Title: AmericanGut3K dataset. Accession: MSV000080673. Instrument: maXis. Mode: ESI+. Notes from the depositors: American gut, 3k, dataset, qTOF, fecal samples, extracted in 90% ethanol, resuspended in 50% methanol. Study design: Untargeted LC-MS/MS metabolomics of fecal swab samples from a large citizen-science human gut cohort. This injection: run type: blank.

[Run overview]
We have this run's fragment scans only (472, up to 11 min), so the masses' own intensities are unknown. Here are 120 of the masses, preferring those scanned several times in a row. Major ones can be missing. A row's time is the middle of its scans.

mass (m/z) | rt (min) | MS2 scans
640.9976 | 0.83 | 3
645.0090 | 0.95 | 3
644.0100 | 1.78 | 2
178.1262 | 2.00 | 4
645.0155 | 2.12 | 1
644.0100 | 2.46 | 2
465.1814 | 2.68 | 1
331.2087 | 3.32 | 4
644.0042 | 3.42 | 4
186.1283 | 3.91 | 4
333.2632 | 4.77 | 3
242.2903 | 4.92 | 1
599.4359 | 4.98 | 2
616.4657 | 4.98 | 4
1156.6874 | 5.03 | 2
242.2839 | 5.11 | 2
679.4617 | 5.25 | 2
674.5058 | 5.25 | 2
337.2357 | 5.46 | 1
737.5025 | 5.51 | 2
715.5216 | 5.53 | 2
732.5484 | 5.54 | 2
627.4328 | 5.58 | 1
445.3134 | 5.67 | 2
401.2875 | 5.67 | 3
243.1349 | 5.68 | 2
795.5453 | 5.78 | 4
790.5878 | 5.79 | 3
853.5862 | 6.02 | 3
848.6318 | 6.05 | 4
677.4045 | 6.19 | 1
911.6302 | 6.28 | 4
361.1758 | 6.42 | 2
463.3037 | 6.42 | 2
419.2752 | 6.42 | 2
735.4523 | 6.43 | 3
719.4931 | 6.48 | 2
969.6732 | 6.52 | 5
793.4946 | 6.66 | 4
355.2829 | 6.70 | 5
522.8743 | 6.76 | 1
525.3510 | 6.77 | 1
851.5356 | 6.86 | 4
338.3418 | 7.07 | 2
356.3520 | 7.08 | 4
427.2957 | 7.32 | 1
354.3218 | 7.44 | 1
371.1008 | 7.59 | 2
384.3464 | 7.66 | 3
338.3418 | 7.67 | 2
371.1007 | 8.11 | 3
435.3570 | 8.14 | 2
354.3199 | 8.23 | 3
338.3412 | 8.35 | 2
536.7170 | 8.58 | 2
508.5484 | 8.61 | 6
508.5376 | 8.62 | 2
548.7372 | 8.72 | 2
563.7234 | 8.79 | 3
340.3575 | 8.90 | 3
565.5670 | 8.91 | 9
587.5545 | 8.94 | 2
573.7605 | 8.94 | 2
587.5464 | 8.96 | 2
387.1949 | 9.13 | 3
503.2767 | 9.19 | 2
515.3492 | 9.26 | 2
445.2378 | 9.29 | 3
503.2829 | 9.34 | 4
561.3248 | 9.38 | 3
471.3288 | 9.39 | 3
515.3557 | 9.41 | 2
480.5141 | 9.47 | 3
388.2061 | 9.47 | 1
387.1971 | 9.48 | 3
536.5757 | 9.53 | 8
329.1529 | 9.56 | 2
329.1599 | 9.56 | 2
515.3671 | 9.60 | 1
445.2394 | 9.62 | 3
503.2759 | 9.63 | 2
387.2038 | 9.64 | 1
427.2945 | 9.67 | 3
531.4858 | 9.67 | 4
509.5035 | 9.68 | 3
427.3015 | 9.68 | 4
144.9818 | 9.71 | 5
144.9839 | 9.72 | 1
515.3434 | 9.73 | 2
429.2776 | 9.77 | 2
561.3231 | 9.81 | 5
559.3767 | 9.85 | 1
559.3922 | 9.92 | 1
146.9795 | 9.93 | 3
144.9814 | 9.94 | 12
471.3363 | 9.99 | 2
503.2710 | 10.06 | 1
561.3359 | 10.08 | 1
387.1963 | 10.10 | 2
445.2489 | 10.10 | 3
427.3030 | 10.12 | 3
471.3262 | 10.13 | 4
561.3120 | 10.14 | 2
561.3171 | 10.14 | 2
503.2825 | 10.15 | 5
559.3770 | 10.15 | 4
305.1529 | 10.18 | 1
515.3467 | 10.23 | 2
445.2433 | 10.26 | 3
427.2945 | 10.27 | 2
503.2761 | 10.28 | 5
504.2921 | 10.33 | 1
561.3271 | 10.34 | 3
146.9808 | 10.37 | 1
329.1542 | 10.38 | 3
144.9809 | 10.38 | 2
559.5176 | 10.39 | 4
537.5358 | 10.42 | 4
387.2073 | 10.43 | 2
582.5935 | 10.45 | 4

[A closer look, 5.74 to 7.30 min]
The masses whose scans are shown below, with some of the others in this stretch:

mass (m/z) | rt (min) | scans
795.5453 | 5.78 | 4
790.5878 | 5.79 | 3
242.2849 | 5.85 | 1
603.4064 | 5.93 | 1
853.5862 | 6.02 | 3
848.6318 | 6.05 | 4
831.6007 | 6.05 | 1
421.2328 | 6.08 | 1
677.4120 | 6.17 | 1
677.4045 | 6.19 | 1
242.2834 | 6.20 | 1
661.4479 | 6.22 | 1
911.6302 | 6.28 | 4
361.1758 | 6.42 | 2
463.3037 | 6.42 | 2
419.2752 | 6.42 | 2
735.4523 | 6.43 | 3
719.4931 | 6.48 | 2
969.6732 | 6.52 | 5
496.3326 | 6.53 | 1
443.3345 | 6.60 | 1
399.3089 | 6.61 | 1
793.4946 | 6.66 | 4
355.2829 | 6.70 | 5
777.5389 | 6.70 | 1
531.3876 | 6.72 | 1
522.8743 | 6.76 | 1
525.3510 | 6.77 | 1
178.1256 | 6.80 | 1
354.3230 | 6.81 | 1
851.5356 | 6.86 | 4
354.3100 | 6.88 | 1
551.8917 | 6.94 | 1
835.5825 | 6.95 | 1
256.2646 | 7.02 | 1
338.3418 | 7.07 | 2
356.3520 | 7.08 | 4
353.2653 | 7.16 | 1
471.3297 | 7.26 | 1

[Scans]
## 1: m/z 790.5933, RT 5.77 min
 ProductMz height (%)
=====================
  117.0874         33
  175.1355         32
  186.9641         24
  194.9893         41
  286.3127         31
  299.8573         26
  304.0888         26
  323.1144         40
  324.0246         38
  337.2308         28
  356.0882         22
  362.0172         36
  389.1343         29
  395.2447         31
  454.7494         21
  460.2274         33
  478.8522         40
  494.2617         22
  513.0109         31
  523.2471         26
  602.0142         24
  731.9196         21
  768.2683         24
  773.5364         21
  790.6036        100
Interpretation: Ion formula probably C39H84NO14+. This scan alone may not settle the call.

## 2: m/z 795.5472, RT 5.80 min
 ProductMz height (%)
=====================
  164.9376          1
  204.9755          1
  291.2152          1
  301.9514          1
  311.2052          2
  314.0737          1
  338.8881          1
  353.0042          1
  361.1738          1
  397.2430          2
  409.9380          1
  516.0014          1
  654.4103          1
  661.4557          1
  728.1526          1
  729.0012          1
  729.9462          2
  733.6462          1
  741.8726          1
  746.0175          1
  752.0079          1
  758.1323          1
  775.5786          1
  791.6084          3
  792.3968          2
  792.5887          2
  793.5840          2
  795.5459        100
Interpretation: Ion formula probably C39H80NaO14+. Another ion of the same compound would help confirm this.

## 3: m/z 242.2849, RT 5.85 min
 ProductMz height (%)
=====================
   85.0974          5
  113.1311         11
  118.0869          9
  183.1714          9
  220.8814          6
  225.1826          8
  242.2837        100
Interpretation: Ion formula C16H36N+; adduct and structure open.

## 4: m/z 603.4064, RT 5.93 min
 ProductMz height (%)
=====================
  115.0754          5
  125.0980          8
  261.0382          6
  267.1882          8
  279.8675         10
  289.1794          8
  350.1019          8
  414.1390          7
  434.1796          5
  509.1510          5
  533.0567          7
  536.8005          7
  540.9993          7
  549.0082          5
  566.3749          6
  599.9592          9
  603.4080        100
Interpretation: Ion formula C30H60NaO10+; adduct and structure open. Another ion of the same compound would help confirm this.

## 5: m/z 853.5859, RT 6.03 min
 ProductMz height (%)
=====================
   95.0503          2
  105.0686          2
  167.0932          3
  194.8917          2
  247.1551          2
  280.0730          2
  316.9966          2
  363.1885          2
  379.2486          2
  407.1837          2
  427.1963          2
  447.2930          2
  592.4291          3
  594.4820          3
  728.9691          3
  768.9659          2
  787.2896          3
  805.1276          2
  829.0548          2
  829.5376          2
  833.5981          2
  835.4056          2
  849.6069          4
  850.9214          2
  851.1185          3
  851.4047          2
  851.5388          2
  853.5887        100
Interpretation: Ion formula probably C42H86NaO15+. Another ion of the same compound would help confirm this.

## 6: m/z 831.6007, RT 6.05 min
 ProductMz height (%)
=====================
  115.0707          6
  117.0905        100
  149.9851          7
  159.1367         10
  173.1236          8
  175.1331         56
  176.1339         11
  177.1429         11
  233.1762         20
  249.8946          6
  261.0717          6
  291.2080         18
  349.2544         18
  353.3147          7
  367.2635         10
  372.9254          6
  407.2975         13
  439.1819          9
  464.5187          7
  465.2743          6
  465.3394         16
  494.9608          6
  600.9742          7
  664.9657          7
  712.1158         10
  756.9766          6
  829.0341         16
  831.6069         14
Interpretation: Likely CC(O)COC(C)COC(C)COC(C)COC(C)COC(C)COC(C)COC(C)COC(C)COC(C)COC(C)COC(C)COC(C)COC(C)CO (C42H86O15, [M+H]+). (p = 0.71). Class: Organooxygen compounds.
Fragment ions: 831.6069: C42H87O15+ precursor; 465.3394: C24H49O8+; 439.1819: C18H31O12+; 407.2975: C21H43O7+; 367.2635: C25H35O2+; 175.1331: C9H19O3+; 159.1367: C9H19O2+; 117.0905: C6H13O2+
Possible structures for C42H86O15 [M+H]+ (probability): CC(O)COC(C)COC(C)COC(C)COC(C)COC(C)COC(C)COC(C)COC(C)COC(C)COC(C)COC(C)COC(C)COC(C)CO, p=0.71; not listed, p=0.29

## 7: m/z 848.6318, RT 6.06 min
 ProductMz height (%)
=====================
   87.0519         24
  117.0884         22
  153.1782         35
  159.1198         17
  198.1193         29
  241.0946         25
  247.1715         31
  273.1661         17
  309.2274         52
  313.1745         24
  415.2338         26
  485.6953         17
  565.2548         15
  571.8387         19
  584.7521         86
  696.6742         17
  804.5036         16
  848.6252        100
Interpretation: Ion formula probably C42H90NO15+. This scan alone may not settle the call.

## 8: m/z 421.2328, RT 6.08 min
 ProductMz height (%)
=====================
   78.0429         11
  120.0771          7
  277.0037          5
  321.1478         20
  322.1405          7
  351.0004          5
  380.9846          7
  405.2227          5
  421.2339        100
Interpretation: Ion formula C18H39NaO7P+; adduct and structure open. This scan alone may not settle the call.

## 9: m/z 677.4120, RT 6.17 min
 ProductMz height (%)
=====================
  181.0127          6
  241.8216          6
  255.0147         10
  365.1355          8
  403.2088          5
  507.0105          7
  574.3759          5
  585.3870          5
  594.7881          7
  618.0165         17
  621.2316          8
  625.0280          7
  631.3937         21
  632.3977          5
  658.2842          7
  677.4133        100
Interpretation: Ion formula probably C34H61O13+. This scan alone may not settle the call.

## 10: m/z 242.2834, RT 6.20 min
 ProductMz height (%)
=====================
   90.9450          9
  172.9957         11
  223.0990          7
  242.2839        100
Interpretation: Ion formula probably C16H36N+.

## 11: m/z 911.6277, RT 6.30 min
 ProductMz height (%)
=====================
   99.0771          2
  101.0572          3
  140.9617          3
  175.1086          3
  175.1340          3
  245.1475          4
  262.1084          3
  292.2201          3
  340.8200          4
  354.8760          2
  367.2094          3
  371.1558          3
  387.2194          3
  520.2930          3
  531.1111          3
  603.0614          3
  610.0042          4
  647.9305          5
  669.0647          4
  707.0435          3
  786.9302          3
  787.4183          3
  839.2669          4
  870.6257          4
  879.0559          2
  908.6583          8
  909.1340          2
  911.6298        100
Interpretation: Ion formula C45H92NaO16+; adduct and structure open. Another ion of the same compound would help confirm this.

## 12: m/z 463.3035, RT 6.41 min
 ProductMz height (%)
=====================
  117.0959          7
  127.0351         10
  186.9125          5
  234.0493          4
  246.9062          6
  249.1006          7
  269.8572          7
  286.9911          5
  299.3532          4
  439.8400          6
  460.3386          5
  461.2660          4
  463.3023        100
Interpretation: Ion formula C25H44NaO6+; adduct and structure open. Another ion of the same compound would help confirm this.

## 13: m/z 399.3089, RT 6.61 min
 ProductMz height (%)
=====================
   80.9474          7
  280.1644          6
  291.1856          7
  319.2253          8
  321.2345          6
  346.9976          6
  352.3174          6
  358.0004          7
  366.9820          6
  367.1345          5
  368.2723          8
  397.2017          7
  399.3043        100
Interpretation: Ion formula probably C21H44NaO5+. Another ion of the same compound would help confirm this.

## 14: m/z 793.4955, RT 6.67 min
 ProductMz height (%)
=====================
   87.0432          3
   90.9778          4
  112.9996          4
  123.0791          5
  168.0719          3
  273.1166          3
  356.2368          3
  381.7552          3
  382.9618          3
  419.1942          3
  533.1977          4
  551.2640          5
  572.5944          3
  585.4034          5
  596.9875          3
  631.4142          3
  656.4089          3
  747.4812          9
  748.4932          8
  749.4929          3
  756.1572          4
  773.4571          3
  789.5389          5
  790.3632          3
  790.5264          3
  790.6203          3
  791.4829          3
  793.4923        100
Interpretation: Ion formula probably C38H74NaO15+. Another ion of the same compound would help confirm this.

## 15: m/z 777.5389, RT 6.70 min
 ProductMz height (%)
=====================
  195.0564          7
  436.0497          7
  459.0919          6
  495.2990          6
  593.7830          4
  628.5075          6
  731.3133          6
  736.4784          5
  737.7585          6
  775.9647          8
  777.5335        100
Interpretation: Ion formula probably C40H78N2O10P+.

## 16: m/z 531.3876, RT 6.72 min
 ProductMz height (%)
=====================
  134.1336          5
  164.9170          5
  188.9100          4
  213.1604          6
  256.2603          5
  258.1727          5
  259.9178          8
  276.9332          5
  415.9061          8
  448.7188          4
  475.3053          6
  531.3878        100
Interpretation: Ion formula probably C27H56NaO8+. Another ion of the same compound would help confirm this.

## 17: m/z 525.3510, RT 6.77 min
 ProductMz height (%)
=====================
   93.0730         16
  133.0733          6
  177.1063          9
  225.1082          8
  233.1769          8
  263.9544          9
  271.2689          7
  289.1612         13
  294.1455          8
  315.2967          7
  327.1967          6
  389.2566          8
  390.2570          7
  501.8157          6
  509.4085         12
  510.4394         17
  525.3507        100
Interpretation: Ion formula probably C31H50NaO5+. Another ion of the same compound would help confirm this.

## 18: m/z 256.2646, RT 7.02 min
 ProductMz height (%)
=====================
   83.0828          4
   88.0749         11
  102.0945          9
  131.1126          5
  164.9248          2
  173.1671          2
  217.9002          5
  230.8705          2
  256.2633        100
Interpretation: Likely formula C16H33NO ([M+H]+, ion C16H34NO+).

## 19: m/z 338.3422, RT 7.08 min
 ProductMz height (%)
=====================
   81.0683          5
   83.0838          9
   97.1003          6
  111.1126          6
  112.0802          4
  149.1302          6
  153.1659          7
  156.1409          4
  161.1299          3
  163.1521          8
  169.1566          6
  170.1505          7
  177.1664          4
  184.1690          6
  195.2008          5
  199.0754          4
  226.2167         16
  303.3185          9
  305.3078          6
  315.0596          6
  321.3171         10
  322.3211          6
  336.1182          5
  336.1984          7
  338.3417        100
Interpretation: Likely formula C22H43NO ([M+H]+, ion C22H44NO+).

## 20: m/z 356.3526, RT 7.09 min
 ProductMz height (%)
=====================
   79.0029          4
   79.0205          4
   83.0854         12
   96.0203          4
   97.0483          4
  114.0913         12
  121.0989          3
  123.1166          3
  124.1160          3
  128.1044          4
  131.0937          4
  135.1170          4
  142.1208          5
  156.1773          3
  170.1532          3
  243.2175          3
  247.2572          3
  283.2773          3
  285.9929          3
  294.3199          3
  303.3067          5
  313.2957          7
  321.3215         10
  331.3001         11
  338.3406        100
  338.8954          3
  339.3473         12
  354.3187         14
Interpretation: Likely formula C22H45NO2 ([M+H]+, ion C22H46NO2+). (p = 0.80).
Fragment ions: 338.3406: C22H44NO+ (H2O lost); 114.0913: C6H12NO+; 83.0854: C6H11+

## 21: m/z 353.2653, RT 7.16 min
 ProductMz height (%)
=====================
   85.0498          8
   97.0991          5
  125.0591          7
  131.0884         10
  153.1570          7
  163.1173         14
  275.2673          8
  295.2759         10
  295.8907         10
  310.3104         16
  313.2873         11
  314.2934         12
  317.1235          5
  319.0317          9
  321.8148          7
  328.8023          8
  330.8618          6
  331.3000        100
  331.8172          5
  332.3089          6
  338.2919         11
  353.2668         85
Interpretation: Ion formula C19H38NaO4+; adduct and structure open. Another ion of the same compound would help confirm this. Much of the strong signal is not assigned to this ion.

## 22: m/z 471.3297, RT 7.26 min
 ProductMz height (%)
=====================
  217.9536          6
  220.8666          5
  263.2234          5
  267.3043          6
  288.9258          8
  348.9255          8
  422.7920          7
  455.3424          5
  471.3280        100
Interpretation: Ion formula probably C24H48NaO7+. Another ion of the same compound would help confirm this.

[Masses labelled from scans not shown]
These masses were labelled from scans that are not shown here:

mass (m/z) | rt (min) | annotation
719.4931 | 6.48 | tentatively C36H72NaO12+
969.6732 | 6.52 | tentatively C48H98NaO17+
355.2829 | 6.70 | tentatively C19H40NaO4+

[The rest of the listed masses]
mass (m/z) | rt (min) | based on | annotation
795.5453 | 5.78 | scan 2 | tentatively C39H80NaO14+
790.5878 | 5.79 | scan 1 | tentatively C39H84NO14+
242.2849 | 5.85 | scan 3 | probably C16H36N+
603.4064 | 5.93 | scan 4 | probably C30H60NaO10+
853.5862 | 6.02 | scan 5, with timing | probably [M+Na]+ of the molecule that gives 831.6007 (C42H86O15), usually a lab contaminant
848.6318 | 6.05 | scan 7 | tentatively C42H90NO15+
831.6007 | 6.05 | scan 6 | likely CC(O)COC(C)COC(C)COC(C)COC(C)COC(C)COC(C)COC(C)COC(C)COC(C)COC(C)COC(C)COC(C)COC(C)CO, C42H86O15 [M+H]+, usually a lab contaminant
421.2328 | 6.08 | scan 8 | probably C18H39NaO7P+
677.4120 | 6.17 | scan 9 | tentatively C34H61O13+
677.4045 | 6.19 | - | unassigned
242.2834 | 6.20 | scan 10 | tentatively C16H36N+
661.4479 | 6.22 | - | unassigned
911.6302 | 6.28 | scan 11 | probably C45H92NaO16+
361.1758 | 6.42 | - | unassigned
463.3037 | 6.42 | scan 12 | probably C25H44NaO6+
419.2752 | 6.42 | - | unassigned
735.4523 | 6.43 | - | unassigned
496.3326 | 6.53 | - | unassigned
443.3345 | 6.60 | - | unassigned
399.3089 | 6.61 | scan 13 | tentatively C21H44NaO5+
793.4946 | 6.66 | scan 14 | tentatively C38H74NaO15+
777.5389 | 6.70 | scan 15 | tentatively C40H78N2O10P+
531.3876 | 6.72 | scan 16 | tentatively C27H56NaO8+
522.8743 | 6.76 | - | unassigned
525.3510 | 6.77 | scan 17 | tentatively C31H50NaO5+
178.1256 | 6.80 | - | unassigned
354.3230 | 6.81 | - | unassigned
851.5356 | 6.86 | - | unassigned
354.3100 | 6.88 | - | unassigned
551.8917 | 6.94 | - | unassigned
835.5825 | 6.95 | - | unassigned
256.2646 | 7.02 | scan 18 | probably C16H33NO [M+H]+
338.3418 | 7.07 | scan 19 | probably C22H43NO [M+H]+
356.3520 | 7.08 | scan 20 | probably C22H45NO2 [M+H]+
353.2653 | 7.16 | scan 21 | probably C19H38NaO4+ (the spectrum may be mixed)
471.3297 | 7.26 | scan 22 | tentatively C24H48NaO7+

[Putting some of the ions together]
- At 6.05 min, 2 masses probably come from one molecule, likely CC(O)COC(C)COC(C)COC(C)COC(C)COC(C)COC(C)COC(C)COC(C)COC(C)COC(C)COC(C)COC(C)COC(C)CO (C42H86O15), usually a lab contaminant: 831.6007 [M+H]+ and 853.5862 [M+Na]+.